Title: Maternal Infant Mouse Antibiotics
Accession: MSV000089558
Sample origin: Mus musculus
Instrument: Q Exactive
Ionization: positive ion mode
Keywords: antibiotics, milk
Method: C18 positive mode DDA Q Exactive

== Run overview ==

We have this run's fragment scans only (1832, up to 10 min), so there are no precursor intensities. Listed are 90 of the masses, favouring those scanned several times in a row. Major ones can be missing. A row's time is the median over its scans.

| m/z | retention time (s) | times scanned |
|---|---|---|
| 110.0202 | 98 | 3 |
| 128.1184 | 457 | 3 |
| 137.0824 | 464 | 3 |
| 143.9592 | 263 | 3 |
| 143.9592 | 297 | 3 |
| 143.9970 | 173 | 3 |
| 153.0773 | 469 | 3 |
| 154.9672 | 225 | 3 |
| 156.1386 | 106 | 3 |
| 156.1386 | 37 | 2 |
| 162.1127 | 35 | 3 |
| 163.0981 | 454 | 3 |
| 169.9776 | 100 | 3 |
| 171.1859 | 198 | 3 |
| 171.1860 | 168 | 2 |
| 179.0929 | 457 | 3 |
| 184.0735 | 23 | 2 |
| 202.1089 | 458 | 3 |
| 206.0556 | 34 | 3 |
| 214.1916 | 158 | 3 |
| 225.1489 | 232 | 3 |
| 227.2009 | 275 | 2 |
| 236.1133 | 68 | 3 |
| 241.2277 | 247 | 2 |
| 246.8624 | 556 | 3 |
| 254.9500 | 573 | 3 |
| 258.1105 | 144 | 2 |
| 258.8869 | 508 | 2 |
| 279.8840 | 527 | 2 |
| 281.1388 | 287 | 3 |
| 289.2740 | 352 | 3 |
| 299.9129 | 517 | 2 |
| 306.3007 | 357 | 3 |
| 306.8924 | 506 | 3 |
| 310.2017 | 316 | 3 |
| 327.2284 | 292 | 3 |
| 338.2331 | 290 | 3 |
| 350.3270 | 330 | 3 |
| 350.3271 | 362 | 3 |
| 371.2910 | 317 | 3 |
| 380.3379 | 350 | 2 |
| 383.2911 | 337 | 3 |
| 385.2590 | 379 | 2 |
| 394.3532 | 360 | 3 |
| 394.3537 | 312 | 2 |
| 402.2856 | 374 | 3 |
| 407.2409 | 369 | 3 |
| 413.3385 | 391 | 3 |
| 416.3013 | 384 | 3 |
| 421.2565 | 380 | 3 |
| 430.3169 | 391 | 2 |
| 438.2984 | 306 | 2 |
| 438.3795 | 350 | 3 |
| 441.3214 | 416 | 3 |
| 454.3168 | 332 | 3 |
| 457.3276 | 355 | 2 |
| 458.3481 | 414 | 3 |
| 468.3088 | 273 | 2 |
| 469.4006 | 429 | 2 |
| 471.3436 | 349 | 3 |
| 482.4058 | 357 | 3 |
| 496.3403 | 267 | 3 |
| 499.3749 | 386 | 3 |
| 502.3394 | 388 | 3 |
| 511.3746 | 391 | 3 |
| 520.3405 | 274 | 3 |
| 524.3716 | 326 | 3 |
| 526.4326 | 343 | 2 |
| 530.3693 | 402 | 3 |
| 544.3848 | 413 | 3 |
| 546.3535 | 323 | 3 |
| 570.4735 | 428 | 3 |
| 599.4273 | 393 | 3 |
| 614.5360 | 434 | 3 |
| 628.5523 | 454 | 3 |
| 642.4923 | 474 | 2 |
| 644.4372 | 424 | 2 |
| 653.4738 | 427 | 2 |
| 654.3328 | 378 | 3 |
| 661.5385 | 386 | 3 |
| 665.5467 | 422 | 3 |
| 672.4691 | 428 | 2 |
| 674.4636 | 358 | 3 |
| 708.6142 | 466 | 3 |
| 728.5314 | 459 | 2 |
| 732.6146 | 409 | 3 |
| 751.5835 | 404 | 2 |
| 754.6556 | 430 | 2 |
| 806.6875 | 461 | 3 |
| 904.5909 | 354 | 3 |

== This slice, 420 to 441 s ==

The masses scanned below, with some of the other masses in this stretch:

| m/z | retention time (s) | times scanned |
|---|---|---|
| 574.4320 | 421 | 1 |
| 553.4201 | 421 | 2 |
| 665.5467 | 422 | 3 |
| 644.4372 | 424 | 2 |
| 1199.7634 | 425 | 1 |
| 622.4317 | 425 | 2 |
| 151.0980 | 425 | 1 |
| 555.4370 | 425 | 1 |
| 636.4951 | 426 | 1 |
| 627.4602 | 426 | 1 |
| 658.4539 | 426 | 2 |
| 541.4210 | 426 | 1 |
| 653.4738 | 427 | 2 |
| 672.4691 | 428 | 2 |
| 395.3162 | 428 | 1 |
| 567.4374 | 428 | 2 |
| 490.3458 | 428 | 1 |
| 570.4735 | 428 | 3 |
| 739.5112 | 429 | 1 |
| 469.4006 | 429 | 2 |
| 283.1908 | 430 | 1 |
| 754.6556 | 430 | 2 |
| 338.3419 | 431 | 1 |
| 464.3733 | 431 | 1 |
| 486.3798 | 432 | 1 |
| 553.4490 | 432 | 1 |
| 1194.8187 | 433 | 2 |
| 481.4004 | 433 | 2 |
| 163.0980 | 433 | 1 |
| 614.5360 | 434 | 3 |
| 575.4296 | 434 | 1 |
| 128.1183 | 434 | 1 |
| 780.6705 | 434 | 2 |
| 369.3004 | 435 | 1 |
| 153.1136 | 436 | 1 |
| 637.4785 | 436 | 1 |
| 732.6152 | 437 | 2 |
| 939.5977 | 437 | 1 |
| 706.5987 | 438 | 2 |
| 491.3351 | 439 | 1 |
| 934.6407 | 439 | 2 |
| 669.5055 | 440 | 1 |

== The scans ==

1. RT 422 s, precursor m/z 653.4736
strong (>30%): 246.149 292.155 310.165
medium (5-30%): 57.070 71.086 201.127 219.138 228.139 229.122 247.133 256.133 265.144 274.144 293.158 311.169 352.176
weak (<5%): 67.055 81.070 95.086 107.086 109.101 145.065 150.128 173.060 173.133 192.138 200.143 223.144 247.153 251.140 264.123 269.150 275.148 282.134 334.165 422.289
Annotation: Tentative composition C36H65N2O8+. Estimated probability 0.70.
Peak assignments: 57.070 C4H9+; 71.086 C5H11+; 95.086 C7H11+; 173.133 C13H17+; 192.138 C12H18NO+; 201.127 C14H17O+; 219.138 C14H19O2+; 228.139 C15H18NO+; 229.122 C15H17O2+; 246.149 C15H20NO2+; 247.133 C15H19O3+; 256.133 C16H18NO2+; 264.123 C14H18NO4+; 265.144 C15H21O4+; 274.144 C16H20NO3+; 292.155 C16H22NO4+; 310.165 C16H24NO5+; 352.176 C18H26NO6+

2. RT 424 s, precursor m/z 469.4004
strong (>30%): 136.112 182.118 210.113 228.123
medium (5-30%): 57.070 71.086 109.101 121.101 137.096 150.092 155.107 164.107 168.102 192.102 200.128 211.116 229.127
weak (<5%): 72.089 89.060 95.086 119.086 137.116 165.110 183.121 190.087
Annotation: Tentative composition C27H53N2O4+. Another ion of the same compound would help confirm this. Estimated probability 0.54.
Peak assignments: 57.070 C4H9+; 71.086 C5H11+; 95.086 C7H11+; 109.101 C8H13+; 121.101 C9H13+; 136.112 C9H14N+; 137.096 C9H13O+; 150.092 C9H12NO+; 155.107 C9H15O2+; 164.107 C10H14NO+; 168.102 C9H14NO2+; 182.118 C10H16NO2+; 192.102 C11H14NO2+; 200.128 C10H18NO3+; 210.113 C11H16NO3+; 228.123 C11H18NO4+

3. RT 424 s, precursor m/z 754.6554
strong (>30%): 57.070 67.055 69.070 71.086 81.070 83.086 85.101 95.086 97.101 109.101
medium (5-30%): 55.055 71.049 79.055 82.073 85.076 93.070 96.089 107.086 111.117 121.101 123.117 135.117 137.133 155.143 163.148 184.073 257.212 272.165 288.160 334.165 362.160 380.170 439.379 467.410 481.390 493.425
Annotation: Tentative composition C45H88NO7+.
Peak assignments: 55.055 C4H7+; 57.070 C4H9+; 67.055 C5H7+; 69.070 C5H9+; 71.049 C4H7O+; 71.086 C5H11+; 79.055 C6H7+; 81.070 C6H9+; 83.086 C6H11+; 85.101 C6H13+; 93.070 C7H9+; 95.086 C7H11+; 97.101 C7H13+; 107.086 C8H11+; 109.101 C8H13+; 111.117 C8H15+; 121.101 C9H13+; 123.117 C9H15+; 135.117 C10H15+; 137.133 C10H17+; 155.143 C10H19O+; 163.148 C12H19+; 257.212 C15H29O3+; 272.165 C17H22NO2+; 288.160 C17H22NO3+; 439.379 C27H51O4+; 467.410 C29H55O4+; 481.390 C29H53O5+; 493.425 C31H57O4+

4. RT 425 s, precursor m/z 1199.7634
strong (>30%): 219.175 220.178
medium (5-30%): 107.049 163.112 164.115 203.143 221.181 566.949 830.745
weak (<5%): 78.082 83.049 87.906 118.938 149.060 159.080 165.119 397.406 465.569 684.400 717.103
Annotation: Small ions: 163.112 C11H15O+, 107.049 C7H7O+. No formula scored well. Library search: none.

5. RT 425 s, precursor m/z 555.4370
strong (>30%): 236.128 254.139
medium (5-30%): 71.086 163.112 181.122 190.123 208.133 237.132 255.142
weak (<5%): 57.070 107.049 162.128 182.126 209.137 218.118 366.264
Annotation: Tentative composition C31H59N2O6+. Estimated probability 0.57.
Peak assignments: 57.070 C4H9+; 71.086 C5H11+; 163.112 C11H15O+; 181.122 C11H17O2+; 190.123 C12H16NO+; 208.133 C12H18NO2+; 218.118 C13H16NO2+; 236.128 C13H18NO3+; 254.139 C13H20NO4+

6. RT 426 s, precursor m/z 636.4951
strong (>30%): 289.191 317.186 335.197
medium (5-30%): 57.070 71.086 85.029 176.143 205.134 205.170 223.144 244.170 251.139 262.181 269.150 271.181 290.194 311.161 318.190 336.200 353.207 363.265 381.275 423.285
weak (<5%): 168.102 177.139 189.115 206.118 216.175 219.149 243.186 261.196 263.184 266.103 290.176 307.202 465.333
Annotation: Small ions: 85.029 C4H5O2+, 71.086 C5H11+, 57.070 C4H9+. Formula candidates: C36H66N3O6+ 0.34. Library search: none.

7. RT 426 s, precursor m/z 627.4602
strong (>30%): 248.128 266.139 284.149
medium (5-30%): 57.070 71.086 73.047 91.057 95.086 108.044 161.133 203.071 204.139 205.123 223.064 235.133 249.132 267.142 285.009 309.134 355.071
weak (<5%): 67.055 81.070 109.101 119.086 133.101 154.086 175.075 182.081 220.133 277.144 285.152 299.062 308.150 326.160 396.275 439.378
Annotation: Tentative composition C34H63N2O8+. A better scan would help confirm this. Estimated probability 0.74.
Peak assignments: 57.070 C4H9+; 67.055 C5H7+; 71.086 C5H11+; 81.070 C6H9+; 95.086 C7H11+; 108.044 C6H6NO+; 154.086 C8H12NO2+; 161.133 C12H17+; 203.071 C12H11O3+; 204.139 C13H18NO+; 205.123 C13H17O2+; 220.133 C13H18NO2+; 235.133 C14H19O3+; 248.128 C14H18NO3+; 266.139 C14H20NO4+; 277.144 C16H21O4+; 284.149 C14H22NO5+; 308.150 C16H22NO5+; 309.134 C16H21O6+; 396.275 C22H38NO5+; 439.378 C27H51O4+

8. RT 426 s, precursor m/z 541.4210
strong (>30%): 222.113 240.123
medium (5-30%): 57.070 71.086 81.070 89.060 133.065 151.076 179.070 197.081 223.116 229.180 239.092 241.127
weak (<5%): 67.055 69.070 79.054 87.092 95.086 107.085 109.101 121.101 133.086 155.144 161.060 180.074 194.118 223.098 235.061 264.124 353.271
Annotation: Small ions: 151.076 C9H11O2+, 89.060 C4H9O2+, 81.070 C6H9+, 71.086 C5H11+, 57.070 C4H9+. Formula candidates: C30H57N2O6+ 0.40. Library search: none.

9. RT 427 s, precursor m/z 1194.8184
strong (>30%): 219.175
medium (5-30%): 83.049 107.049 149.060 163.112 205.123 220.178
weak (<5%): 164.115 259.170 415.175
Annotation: Tentatively Antioxidant 1010, CC(C)(C)c1cc(CCC(=O)OCC(COC(=O)CCc2cc(C(C)(C)C)c(O)c(C(C)(C)C)c2)(COC(=O)CCc2cc(C(C)(C)C)c(O)c(C(C)(C)C)c2)COC(=O)CCc2cc(C(C)(C)C)c(O)c(C(C)(C)C)c2)cc(C(C)(C)C)c1O (C73H108O12, [M+NH4]+). Estimated probability 0.56.
Possible structures for C73H108O12 [M+NH4]+ (probability): Antioxidant 1010, CC(C)(C)c1cc(CCC(=O)OCC(COC(=O)CCc2cc(C(C)(C)C)c(O)c(C(C)(C)C)c2)(COC(=O)CCc2cc(C(C)(C)C)c(O)c(C(C)(C)C)c2)COC(=O)CCc2cc(C(C)(C)C)c(O)c(C(C)(C)C)c2)cc(C(C)(C)C)c1O: 56%; something else: 44%
Peak assignments: 83.049 C5H7O+; 107.049 C7H7O+; 149.060 C9H9O2+; 163.112 C11H15O+; 205.123 C13H17O2+; 219.175 C15H23O+

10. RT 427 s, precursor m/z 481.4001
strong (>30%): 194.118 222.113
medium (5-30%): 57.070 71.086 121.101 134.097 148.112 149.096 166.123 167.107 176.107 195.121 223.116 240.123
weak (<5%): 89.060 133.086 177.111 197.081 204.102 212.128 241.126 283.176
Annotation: Ion C28H53N2O4+, likely [M+NH4]+ of C28H49NO4; structure open. Estimated probability 0.80.
Peak assignments: 57.070 C4H9+; 71.086 C5H11+; 121.101 C9H13+; 134.097 C9H12N+; 148.112 C10H14N+; 149.096 C10H13O+; 166.123 C10H16NO+; 167.107 C10H15O2+; 176.107 C11H14NO+; 194.118 C11H16NO2+; 222.113 C12H16NO3+; 240.123 C12H18NO4+

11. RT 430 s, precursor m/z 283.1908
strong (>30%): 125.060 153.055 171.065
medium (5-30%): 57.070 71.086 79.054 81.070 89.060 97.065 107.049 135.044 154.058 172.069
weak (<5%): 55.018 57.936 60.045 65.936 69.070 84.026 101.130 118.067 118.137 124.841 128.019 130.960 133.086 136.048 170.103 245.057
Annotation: Ion C16H27O4+, likely [M+H]+ of C16H26O4; structure open. Estimated probability 0.98.
Possible structures for C16H26O4 [M+H]+ (probability): 2-(2-ethylhexoxycarbonyl)cyclohex-3-ene-1-carboxylic acid, CCCCC(CC)COC(=O)C1C=CCCC1C(=O)O: 11%; something else: 89%
Peak assignments: 57.070 C4H9+; 71.086 C5H11+; 79.054 C6H7+; 81.070 C6H9+; 97.065 C6H9O+; 107.049 C7H7O+; 125.060 C7H9O2+; 135.044 C8H7O2+; 153.055 C8H9O3+; 171.065 C8H11O4+

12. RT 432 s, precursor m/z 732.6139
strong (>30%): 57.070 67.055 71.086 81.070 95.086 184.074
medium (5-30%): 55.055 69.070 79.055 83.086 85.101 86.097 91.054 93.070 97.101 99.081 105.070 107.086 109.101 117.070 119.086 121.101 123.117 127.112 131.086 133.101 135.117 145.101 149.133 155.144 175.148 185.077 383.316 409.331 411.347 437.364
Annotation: Small ions: 155.144 C10H19O+, 149.133 C11H17+, 145.101 C11H13+, 135.117 C10H15+, 133.101 C10H13+, 131.086 C10H11+, 127.112 C8H15O+, 123.117 C9H15+, 121.101 C9H13+, 119.086 C9H11+, 117.070 C9H9+, 109.101 C8H13+, 107.086 C8H11+, 105.070 C8H9+, 99.081 C6H11O+, 97.101 C7H13+, 95.086 C7H11+, 93.070 C7H9+, 91.054 C7H7+, 86.097 C5H12N+, 85.101 C6H13+, 83.086 C6H11+, 81.070 C6H9+, 79.055 C6H7+, 71.086 C5H11+, 69.070 C5H9+, 67.055 C5H7+, 57.070 C4H9+, 55.055 C4H7+. No formula scored well. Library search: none.

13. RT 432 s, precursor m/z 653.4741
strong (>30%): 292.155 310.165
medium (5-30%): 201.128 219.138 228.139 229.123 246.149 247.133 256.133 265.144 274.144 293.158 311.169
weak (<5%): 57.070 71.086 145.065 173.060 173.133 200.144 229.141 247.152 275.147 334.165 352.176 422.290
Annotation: Tentative composition C36H65N2O8+. Estimated probability 0.70.
Peak assignments: 201.128 C14H17O+; 219.138 C14H19O2+; 228.139 C15H18NO+; 229.123 C15H17O2+; 246.149 C15H20NO2+; 247.133 C15H19O3+; 256.133 C16H18NO2+; 265.144 C15H21O4+; 274.144 C16H20NO3+; 292.155 C16H22NO4+; 310.165 C16H24NO5+; 352.176 C18H26NO6+

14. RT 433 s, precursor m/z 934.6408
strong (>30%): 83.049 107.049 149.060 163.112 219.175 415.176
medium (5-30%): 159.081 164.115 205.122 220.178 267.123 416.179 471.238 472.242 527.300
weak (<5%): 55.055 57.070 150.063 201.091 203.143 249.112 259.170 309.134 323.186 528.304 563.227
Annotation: Tentatively CC(C)(C)c1cc(CCC(=O)OCC(CO)(COC(=O)CCc2cc(C(C)(C)C)c(O)c(C(C)(C)C)c2)COC(=O)CCc2cc(C(C)(C)C)c(O)c(C(C)(C)C)c2)cc(C(C)(C)C)c1O (C56H84O10, [M+NH4]+). Estimated probability 0.68. Class: Benzene and substituted derivatives.
Possible structures for C56H84O10 [M+NH4]+ (probability): CC(C)(C)c1cc(CCC(=O)OCC(CO)(COC(=O)CCc2cc(C(C)(C)C)c(O)c(C(C)(C)C)c2)COC(=O)CCc2cc(C(C)(C)C)c(O)c(C(C)(C)C)c2)cc(C(C)(C)C)c1O: 68%; something else: 32%
Peak assignments: 83.049 C5H7O+; 107.049 C7H7O+; 149.060 C9H9O2+; 159.081 C11H11O+; 163.112 C11H15O+; 205.122 C13H17O2+; 219.175 C15H23O+; 267.123 C14H19O5+; 415.176 C23H27O7+; 471.238 C27H35O7+; 527.300 C31H43O7+

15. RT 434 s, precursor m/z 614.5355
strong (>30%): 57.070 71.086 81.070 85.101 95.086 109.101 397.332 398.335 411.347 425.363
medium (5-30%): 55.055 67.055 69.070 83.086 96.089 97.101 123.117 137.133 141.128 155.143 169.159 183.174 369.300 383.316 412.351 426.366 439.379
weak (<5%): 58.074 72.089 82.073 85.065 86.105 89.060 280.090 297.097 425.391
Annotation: triacylglycerol; TG 33:0; C36H68O6; [M+NH4]+.
Peak assignments: 55.055 C4H7+; 57.070 C4H9+; 67.055 C5H7+; 69.070 C5H9+; 71.086 C5H11+; 81.070 C6H9+; 83.086 C6H11+; 85.101 C6H13+; 95.086 C7H11+; 97.101 C7H13+; 109.101 C8H13+; 123.117 C9H15+; 137.133 C10H17+; 141.128 C9H17O+; 155.143 C10H19O+; 169.159 C11H21O+; 183.174 C12H23O+; 369.300 C22H41O4+; 383.316 C23H43O4+; 397.332 C24H45O4+; 411.347 C25H47O4+; 425.363 C26H49O4+; 439.379 C27H51O4+

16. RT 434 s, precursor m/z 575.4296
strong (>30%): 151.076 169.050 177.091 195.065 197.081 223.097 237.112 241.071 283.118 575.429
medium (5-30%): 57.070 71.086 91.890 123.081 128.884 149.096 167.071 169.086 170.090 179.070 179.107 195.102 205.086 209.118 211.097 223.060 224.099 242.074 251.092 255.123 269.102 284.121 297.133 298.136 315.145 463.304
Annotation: Tentative composition C33H60NaO6+. Another ion of the same compound would help confirm this. Estimated probability 0.78.
Peak assignments: 57.070 C4H9+; 71.086 C5H11+; 123.081 C8H11O+; 149.096 C10H13O+; 151.076 C9H11O2+; 167.071 C9H11O3+; 169.050 C8H9O4+; 169.086 C9H13O3+; 177.091 C11H13O2+; 179.070 C10H11O3+; 179.107 C11H15O2+; 195.065 C10H11O4+; 195.102 C11H15O3+; 197.081 C10H13O4+; 205.086 C12H13O3+; 209.118 C12H17O3+; 211.097 C11H15O4+; 223.097 C12H15O4+; 237.112 C13H17O4+; 255.123 C13H19O5+; 463.304 C25H44NaO6+; 575.429 C33H60NaO6+ precursor

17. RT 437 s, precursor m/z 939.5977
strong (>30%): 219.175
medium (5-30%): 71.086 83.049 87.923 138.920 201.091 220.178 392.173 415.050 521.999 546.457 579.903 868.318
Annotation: Elutes with scan 14, and together they fit one molecule, C56H84O10, as [M+NH4]+ there and [M+Na]+ here. Tentatively CC(C)(C)c1cc(CCC(=O)OCC(CO)(COC(=O)CCc2cc(C(C)(C)C)c(O)c(C(C)(C)C)c2)COC(=O)CCc2cc(C(C)(C)C)c(O)c(C(C)(C)C)c2)cc(C(C)(C)C)c1O (C56H84O10, [M+Na]+). Another ion of the same compound would help confirm this. Estimated probability 0.61.
Peak assignments: 71.086 C5H11+; 83.049 C5H7O+; 201.091 C13H13O2+; 219.175 C15H23O+

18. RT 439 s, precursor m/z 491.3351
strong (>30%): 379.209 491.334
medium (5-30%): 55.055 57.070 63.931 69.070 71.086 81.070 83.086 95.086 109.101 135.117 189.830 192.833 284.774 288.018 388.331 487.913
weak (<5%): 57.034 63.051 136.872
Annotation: Ion C27H48NaO6+, likely [M+Na]+ of C27H48O6; structure open. Another ion of the same compound would help confirm this. Estimated probability 0.71.
Peak assignments: 55.055 C4H7+; 57.034 C3H5O+; 57.070 C4H9+; 69.070 C5H9+; 71.086 C5H11+; 81.070 C6H9+; 83.086 C6H11+; 95.086 C7H11+; 109.101 C8H13+; 135.117 C10H15+; 379.209 C19H32NaO6+; 491.334 C27H48NaO6+ precursor

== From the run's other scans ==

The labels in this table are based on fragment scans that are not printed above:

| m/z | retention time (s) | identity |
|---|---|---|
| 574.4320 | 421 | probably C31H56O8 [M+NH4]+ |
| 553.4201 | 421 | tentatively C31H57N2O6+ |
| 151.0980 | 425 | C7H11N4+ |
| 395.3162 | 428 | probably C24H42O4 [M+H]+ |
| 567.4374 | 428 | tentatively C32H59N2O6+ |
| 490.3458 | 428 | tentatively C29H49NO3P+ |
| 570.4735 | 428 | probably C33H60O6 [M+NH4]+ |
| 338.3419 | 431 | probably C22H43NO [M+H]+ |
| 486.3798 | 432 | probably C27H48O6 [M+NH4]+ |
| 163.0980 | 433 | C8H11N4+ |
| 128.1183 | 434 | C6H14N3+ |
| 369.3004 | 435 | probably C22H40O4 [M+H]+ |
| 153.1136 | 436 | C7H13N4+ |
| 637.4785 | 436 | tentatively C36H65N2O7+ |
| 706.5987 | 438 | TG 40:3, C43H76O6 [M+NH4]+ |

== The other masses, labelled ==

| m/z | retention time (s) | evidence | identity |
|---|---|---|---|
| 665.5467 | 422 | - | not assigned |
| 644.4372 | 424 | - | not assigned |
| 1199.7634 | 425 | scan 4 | not assigned |
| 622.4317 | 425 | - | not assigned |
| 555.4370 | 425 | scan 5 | tentatively C31H59N2O6+ |
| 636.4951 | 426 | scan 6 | not assigned |
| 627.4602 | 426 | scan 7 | tentatively C34H63N2O8+ |
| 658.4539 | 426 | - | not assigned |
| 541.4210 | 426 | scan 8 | not assigned |
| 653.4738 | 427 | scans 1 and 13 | tentatively C36H65N2O8+ |
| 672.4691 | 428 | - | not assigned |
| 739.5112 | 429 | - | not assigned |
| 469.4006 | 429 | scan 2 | tentatively C27H53N2O4+ |
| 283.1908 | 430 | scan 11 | probably C16H26O4 [M+H]+ |
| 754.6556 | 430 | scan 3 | tentatively C45H88NO7+ |
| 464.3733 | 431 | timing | probably [M+H]+ of the molecule that gives 481.4004 (C28H49NO4) |
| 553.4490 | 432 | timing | probably [M+H]+ of the molecule that gives 570.4735 (C33H60O6) |
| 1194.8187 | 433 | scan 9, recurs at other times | tentatively Antioxidant 1010, C73H108O12 [M+NH4]+, usually a lab contaminant (perhaps background, or a peak's tail) |
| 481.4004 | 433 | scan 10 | probably C28H49NO4 [M+NH4]+ |
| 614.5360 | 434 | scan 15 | TG 33:0, C36H68O6 [M+NH4]+ |
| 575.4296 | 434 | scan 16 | tentatively C33H60NaO6+ |
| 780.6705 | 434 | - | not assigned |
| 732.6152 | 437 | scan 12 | not assigned |
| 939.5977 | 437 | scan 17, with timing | probably [M+Na]+ of the molecule that gives 934.6407 (C56H84O10), usually a lab contaminant |
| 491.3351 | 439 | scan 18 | probably C27H48O6 [M+Na]+ |
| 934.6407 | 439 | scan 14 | tentatively CC(C)(C)c1cc(CCC(=O)OCC(CO)(COC(=O)CCc2cc(C(C)(C)C)c(O)c(C(C)(C)C)c2)COC(=O)CCc2cc(C(C)(C)C)c(O)c(C(C)(C)C)c2)cc(C(C)(C)C)c1O, C56H84O10 [M+NH4]+, usually a lab contaminant |
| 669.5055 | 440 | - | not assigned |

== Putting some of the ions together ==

- At 428 s, 2 masses probably come from one molecule, C33H60O6: 570.4735 [M+NH4]+ and 553.4490 [M+H]+.
- At 433 s, 2 masses probably come from one molecule, C28H49NO4: 481.4004 [M+NH4]+ and 464.3733 [M+H]+.
- At 439 s, 2 masses probably come from one molecule, tentatively CC(C)(C)c1cc(CCC(=O)OCC(CO)(COC(=O)CCc2cc(C(C)(C)C)c(O)c(C(C)(C)C)c2)COC(=O)CCc2cc(C(C)(C)C)c(O)c(C(C)(C)C)c2)cc(C(C)(C)C)c1O (C56H84O10), usually a lab contaminant: 934.6407 [M+NH4]+ and 939.5977 [M+Na]+.